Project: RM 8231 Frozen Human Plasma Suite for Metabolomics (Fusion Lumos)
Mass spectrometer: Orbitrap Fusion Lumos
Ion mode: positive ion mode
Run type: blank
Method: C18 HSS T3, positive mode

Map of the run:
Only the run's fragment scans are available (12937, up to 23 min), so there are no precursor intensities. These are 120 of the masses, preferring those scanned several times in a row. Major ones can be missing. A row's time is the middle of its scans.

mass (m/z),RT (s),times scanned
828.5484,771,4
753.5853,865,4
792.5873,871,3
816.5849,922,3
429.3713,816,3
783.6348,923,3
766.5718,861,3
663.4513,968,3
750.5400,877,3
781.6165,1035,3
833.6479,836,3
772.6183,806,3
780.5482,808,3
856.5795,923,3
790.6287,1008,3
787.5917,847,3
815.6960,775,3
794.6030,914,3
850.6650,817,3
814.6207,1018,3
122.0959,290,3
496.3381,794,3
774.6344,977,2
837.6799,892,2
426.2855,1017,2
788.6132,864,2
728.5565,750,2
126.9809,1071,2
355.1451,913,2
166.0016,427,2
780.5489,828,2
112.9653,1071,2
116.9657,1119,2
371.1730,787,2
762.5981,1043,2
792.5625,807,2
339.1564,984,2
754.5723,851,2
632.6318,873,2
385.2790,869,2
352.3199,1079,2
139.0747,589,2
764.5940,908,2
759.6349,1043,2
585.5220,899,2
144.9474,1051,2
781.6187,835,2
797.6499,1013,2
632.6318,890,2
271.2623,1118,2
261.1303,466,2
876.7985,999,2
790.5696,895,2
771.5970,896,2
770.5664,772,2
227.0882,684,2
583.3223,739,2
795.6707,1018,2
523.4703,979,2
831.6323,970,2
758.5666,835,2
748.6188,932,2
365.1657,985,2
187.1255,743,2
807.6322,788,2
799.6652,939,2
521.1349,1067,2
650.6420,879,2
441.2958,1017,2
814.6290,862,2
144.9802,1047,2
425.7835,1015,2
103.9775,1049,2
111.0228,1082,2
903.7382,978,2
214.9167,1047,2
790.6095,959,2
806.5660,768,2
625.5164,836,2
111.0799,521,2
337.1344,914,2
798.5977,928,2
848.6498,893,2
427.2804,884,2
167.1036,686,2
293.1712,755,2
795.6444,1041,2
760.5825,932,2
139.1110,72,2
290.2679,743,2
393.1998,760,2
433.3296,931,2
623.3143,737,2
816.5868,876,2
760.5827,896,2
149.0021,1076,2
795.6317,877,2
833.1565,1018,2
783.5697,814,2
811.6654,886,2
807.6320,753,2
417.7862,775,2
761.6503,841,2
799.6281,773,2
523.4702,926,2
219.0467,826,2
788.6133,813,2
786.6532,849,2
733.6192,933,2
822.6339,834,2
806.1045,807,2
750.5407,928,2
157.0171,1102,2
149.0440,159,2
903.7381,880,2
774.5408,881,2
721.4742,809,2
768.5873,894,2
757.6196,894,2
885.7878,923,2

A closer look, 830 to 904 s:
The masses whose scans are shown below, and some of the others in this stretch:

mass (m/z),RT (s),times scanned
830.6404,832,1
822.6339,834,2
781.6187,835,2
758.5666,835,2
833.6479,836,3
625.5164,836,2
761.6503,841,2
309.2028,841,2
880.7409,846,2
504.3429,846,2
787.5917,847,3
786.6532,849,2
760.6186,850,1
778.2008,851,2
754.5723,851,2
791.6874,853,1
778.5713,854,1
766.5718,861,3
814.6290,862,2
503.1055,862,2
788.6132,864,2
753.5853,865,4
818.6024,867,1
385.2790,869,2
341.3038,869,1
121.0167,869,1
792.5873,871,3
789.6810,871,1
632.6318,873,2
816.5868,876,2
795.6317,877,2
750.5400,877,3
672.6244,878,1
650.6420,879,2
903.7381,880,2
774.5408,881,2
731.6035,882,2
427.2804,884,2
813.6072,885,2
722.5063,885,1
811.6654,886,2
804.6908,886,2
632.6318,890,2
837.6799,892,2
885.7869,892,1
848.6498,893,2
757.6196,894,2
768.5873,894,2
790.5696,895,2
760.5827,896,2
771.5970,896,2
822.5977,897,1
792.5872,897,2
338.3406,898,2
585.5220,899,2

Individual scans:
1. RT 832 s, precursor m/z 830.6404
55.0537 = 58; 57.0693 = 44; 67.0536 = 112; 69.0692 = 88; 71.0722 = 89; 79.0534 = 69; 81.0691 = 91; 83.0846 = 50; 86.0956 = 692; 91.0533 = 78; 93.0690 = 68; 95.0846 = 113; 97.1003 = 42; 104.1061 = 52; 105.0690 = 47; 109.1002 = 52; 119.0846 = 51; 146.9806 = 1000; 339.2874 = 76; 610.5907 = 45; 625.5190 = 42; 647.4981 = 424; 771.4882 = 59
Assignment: Fragments with one fitting formula: 119.0846 C9H11+, 109.1002 C8H13+, 104.1061 C5H14NO+, 95.0846 C7H11+, 93.0690 C7H9+, 91.0533 C7H7+, 86.0956 C5H12N+, 83.0846 C6H11+, 81.0691 C6H9+, 79.0534 C6H7+, 69.0692 C5H9+, 67.0536 C5H7+, 55.0537 C4H7+.

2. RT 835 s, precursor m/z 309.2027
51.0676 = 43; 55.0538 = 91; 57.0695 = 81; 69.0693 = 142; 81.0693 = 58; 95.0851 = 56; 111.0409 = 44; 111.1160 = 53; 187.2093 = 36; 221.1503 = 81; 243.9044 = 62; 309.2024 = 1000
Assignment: [M+Na]+ of C16H30O4: 2,2,4-Trimethyl-1,3-pentadienol diisobutyrate, CC(C)C(=O)OCC(C)(C)C(OC(=O)C(C)C)C(C)C.
Fragment ions:
  309.2024 = precursor
  221.1503 = C12H22NaO2+ loss of C4H8O2
  111.1160 = C8H15+
  111.0409 = C4H8NaO2+
  95.0851 = C7H11+
  81.0693 = C6H9+
  69.0693 = C5H9+
  57.0695 = C4H9+
  55.0538 = C4H7+
Candidates for C16H30O4 [M+Na]+, with the chance of each:
  2,2,4-Trimethyl-1,3-pentadienol diisobutyrate, CC(C)C(=O)OCC(C)(C)C(OC(=O)C(C)C)C(C)C 97%
  not listed 3%

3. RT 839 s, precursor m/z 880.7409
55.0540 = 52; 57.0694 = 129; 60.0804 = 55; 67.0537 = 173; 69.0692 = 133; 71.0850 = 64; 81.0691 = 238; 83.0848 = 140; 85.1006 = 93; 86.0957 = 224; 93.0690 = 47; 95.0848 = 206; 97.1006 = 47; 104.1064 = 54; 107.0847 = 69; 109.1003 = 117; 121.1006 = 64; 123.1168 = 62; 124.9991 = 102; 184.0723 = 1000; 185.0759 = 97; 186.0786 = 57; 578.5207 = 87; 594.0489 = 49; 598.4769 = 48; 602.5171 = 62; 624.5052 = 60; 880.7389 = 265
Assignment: Fragments with one fitting formula: 121.1006 C9H13+, 109.1003 C8H13+, 107.0847 C8H11+, 104.1064 C5H14NO+, 95.0848 C7H11+, 86.0957 C5H12N+, 85.1006 C6H13+, 83.0848 C6H11+, 81.0691 C6H9+, 71.0850 C5H11+, 69.0692 C5H9+, 67.0537 C5H7+, 60.0804 C3H10N+, 57.0694 C4H9+, 55.0540 C4H7+.

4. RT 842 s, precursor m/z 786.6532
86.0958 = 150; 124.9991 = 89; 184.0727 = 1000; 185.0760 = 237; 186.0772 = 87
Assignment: Likely the lipid SM 40:2;O2 (C45H89N2O6P, [M+H]+). The selected precursor is its M+1 isotope peak.

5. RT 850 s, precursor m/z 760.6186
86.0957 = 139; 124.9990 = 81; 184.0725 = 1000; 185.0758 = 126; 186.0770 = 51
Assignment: ether phosphatidylcholine; PC O-35:1; C43H86NO7P; [M+H]+.
Fragment ions:
  184.0725 = C5H15NO4P+
  124.9990 = C2H6O4P+
  86.0957 = C5H12N+

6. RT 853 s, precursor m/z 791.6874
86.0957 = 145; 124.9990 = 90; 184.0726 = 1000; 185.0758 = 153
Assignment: Tentatively the lipid SM 40:0;O2 (C45H93N2O6P, [M+H]+). The selected precursor is its M+2 isotope peak.

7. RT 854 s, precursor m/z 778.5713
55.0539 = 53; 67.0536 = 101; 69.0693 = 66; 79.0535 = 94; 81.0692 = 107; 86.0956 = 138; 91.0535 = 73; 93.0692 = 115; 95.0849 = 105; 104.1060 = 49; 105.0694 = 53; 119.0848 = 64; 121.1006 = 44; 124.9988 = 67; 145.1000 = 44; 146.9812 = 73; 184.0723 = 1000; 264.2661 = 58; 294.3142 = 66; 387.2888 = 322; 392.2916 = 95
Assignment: Ion formula C45H81NO7P+; adduct and structure open. Likely class: Glycerophospholipids.
Fragment ions:
  392.2916 = C27H38NO+
  387.2888 = C28H37N+•
  294.3142 = C20H40N+
  264.2661 = C18H34N+
  184.0723 = C5H15NO4P+
  145.1000 = C11H13+
  124.9988 = C2H6O4P+
  121.1006 = C9H13+
  119.0848 = C9H11+
  105.0694 = C8H9+
  104.1060 = C5H14NO+
  95.0849 = C7H11+
  93.0692 = C7H9+
  91.0535 = C7H7+
  86.0956 = C5H12N+
  81.0692 = C6H9+
  79.0535 = C6H7+
  69.0693 = C5H9+
  67.0536 = C5H7+
  55.0539 = C4H7+

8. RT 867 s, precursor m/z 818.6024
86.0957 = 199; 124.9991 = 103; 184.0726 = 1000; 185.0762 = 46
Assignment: Likely formula C48H84NO7P ([M+H]+, ion C48H85NO7P+).
Fragment ions:
  184.0726 = C5H15NO4P+
  124.9991 = C2H6O4P+
  86.0957 = C5H12N+

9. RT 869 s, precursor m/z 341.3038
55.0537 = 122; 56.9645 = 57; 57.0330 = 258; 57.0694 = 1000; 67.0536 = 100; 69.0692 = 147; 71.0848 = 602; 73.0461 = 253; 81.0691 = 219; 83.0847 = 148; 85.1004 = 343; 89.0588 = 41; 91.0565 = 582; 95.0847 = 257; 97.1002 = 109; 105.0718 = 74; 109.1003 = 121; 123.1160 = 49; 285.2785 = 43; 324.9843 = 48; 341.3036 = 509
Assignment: Likely the lipid MG 18:0 (C21H42O4, [M+H-H2O]+).
Fragment ions:
  341.3036 = precursor
  123.1160 = C9H15+
  109.1003 = C8H13+
  97.1002 = C7H13+
  95.0847 = C7H11+
  85.1004 = C6H13+
  83.0847 = C6H11+
  81.0691 = C6H9+
  71.0848 = C5H11+
  69.0692 = C5H9+
  67.0536 = C5H7+
  57.0694 = C4H9+
  57.0330 = C3H5O+
  55.0537 = C4H7+

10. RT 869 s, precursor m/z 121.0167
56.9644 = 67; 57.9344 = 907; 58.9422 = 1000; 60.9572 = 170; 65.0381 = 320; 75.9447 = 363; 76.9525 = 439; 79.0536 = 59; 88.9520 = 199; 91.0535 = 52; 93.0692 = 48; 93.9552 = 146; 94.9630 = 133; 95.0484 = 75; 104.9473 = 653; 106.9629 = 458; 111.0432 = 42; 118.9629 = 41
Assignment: Likely inorganic or metal-containing ion.

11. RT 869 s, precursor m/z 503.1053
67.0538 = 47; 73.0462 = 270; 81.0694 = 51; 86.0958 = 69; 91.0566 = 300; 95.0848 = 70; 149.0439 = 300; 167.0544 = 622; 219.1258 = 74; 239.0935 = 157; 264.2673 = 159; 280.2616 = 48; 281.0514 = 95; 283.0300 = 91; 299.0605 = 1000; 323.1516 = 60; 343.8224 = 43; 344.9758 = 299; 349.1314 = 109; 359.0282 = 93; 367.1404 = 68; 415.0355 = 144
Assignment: Likely siloxane background ion.

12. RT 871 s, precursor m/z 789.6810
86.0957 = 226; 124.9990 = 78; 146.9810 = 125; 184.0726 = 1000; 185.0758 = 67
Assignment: Likely formula C45H93N2O6P ([M+H]+, ion C45H94N2O6P+).
Fragment ions:
  184.0726 = C5H15NO4P+
  124.9990 = C2H6O4P+
  86.0957 = C5H12N+

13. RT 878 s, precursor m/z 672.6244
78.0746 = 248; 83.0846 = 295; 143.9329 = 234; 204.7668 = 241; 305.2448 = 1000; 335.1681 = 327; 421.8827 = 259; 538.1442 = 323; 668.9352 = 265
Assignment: Ion formula C42H83NNaO3+; adduct and structure open. This ion alone may not settle the call.

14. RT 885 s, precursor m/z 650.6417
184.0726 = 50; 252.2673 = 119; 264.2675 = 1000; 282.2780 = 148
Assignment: Fragments are those of a ceramide. Mass fits Cer 18:1;O2/24:0, C42H83NO3, as [M+H]+.
Fragment ions:
  282.2780 = C18H36NO+
  264.2675 = C18H34N+
  252.2673 = C17H34N+

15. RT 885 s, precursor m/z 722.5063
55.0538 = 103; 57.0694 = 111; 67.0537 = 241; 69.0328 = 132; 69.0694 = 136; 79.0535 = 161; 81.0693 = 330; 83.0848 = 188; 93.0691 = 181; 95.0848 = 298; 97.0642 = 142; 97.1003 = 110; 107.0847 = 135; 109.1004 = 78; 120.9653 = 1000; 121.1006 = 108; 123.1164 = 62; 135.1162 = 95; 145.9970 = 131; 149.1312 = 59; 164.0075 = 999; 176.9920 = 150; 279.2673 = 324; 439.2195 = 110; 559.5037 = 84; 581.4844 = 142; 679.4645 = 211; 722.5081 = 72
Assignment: Ion formula C39H74NNaO7P+; adduct and structure open. Likely class: Glycerophospholipids.
Fragment ions:
  722.5081 = precursor
  679.4645 = C37H69NaO7P+ loss of C2H5N
  581.4844 = C37H66NaO3+
  439.2195 = C21H37NaO6P+
  176.9920 = C3H7NaO5P+
  164.0075 = C2H8NNaO4P+
  149.1312 = C11H17+
  145.9970 = C2H6NNaO3P+
  135.1162 = C10H15+
  123.1164 = C9H15+
  121.1006 = C9H13+
  109.1004 = C8H13+
  107.0847 = C8H11+
  97.1003 = C7H13+
  97.0642 = C6H9O+
  95.0848 = C7H11+
  93.0691 = C7H9+
  83.0848 = C6H11+
  81.0693 = C6H9+
  79.0535 = C6H7+
  69.0694 = C5H9+
  69.0328 = C4H5O+
  67.0537 = C5H7+
  57.0694 = C4H9+
  55.0538 = C4H7+

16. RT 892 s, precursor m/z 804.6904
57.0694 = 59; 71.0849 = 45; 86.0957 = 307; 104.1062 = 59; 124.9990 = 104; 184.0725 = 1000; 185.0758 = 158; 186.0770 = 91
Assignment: Fragments with one fitting formula: 104.1062 C5H14NO+, 86.0957 C5H12N+, 57.0694 C4H9+.

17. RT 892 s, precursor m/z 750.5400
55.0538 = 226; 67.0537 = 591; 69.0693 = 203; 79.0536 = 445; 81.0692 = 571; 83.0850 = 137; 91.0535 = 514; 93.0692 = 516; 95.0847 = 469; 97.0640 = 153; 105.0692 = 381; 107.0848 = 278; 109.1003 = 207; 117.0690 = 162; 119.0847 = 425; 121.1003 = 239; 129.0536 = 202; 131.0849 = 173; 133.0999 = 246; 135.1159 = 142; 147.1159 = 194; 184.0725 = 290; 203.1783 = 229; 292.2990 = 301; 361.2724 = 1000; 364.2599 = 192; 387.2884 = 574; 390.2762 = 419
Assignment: [M+H]+ of C43H76NO7P. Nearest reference: PE O-38:6; the fit is partial. Sum composition; the individual chains are not resolved.
Fragment ions:
  390.2762 = C27H36NO+
  387.2884 = C28H37N+•
  364.2599 = C25H34NO+
  203.1783 = C15H23+
  135.1159 = C10H15+
  133.0999 = C10H13+
  131.0849 = C10H11+
  129.0536 = C6H9O3+
  121.1003 = C9H13+
  119.0847 = C9H11+
  117.0690 = C9H9+
  109.1003 = C8H13+
  107.0848 = C8H11+
  105.0692 = C8H9+
  97.0640 = C6H9O+
  95.0847 = C7H11+
  93.0692 = C7H9+
  91.0535 = C7H7+
  83.0850 = C6H11+
  81.0692 = C6H9+
  79.0536 = C6H7+
  67.0537 = C5H7+

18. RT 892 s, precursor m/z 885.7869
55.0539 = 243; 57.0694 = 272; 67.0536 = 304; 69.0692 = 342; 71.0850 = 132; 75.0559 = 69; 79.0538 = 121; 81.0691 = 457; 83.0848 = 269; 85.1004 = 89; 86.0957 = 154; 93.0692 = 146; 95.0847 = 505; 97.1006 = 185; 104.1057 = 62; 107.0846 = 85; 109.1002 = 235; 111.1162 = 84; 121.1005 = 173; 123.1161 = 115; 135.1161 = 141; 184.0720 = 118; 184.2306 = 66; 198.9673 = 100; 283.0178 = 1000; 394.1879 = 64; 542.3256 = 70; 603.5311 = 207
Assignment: Fragments with one fitting formula: 135.1161 C10H15+, 123.1161 C9H15+, 121.1005 C9H13+, 111.1162 C8H15+, 109.1002 C8H13+, 107.0846 C8H11+, 104.1057 C5H14NO+, 97.1006 C7H13+, 95.0847 C7H11+, 93.0692 C7H9+, 86.0957 C5H12N+, 85.1004 C6H13+, 83.0848 C6H11+, 81.0691 C6H9+, 79.0538 C6H7+, 71.0850 C5H11+, 69.0692 C5H9+, 67.0536 C5H7+, 57.0694 C4H9+, 55.0539 C4H7+.

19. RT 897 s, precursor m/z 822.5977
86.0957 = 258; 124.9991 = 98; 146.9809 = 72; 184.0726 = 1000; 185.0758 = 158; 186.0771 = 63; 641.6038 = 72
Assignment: Ion formula probably C47H85NO8P+.
Fragment ions:
  641.6038 = C40H81O5+
  184.0726 = C5H15NO4P+
  124.9991 = C2H6O4P+
  86.0957 = C5H12N+

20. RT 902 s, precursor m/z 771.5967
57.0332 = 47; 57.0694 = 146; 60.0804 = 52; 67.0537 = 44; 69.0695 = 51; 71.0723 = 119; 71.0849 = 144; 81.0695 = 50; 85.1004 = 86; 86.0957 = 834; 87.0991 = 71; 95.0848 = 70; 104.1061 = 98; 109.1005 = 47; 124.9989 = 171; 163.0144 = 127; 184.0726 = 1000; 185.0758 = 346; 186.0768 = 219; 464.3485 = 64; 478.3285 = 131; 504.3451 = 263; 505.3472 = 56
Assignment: Fragments with one fitting formula: 104.1061 C5H14NO+, 95.0848 C7H11+, 86.0957 C5H12N+, 85.1004 C6H13+, 71.0849 C5H11+, 69.0695 C5H9+, 60.0804 C3H10N+, 57.0694 C4H9+.

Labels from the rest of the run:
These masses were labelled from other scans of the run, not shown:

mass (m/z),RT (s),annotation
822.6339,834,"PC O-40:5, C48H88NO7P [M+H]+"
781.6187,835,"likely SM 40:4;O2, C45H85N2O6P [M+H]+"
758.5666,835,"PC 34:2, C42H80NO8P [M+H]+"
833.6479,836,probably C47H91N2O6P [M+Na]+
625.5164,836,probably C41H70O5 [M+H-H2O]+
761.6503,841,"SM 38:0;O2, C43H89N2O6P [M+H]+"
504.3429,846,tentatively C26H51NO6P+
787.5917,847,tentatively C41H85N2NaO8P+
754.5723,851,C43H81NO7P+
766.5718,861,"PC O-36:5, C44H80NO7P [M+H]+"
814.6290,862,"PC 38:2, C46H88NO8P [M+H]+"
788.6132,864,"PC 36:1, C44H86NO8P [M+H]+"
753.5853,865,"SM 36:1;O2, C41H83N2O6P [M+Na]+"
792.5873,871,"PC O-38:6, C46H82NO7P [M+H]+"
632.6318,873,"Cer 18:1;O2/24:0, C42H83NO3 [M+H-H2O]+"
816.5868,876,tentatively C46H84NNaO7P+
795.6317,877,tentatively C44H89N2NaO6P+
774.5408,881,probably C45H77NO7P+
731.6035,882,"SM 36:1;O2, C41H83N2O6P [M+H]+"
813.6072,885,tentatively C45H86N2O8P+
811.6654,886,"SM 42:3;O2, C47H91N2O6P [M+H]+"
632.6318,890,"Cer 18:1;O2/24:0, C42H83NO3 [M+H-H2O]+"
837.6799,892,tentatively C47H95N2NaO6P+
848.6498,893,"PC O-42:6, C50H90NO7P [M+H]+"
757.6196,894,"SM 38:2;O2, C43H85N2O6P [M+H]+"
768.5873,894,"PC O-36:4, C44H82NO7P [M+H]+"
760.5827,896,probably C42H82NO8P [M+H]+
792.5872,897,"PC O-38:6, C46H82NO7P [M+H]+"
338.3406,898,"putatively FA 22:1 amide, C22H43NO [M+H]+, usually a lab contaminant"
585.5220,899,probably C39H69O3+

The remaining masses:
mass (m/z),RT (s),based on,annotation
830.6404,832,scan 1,no label
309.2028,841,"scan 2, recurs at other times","2,2,4-Trimethyl-1,3-pentadienol diisobutyrate, C16H30O4 [M+Na]+, usually a lab contaminant (perhaps background, or a peak's tail)"
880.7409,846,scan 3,no label
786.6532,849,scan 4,perhaps an isotope peak of C45H90N2O6P+
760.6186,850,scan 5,"PC O-35:1, C43H86NO7P [M+H]+"
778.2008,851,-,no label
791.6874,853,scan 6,perhaps an isotope peak of C45H94N2O6P+
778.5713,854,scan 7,C45H81NO7P+
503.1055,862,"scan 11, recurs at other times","probably a siloxane background ion (perhaps background, or a peak's tail)"
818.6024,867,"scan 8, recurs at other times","probably C48H84NO7P [M+H]+ (perhaps background, or a peak's tail)"
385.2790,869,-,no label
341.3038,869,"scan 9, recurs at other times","likely MG 18:0, C21H42O4 [M+H-H2O]+ (perhaps background, or a peak's tail)"
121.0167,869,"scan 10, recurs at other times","probably an inorganic or metal-containing ion (perhaps background, or a peak's tail)"
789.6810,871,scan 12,probably C45H93N2O6P [M+H]+
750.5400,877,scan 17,"tentatively PE O-38:6 or an isomer, C43H76NO7P [M+H]+"
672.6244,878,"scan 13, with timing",probably [M+Na]+ of the molecule that gives 650.6420 (Cer 18:1;O2/24:0)
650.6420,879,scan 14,"Cer 18:1;O2/24:0, C42H83NO3 [M+H]+"
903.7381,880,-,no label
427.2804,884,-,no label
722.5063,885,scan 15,C39H74NNaO7P+
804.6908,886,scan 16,no label
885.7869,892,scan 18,no label
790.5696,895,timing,probably [M+Na]+ of the molecule that gives 768.5873 (PC O-36:4)
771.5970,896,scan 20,no label
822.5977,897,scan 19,tentatively C47H85NO8P+

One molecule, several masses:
- At 879 s, 2 masses probably come from one molecule, Cer 18:1;O2/24:0 (C42H83NO3): 650.6420 [M+H]+ and 672.6244 [M+Na]+.
- At 894 s, 2 masses probably come from one molecule, PC O-36:4 (C44H82NO7P): 768.5873 [M+H]+ and 790.5696 [M+Na]+.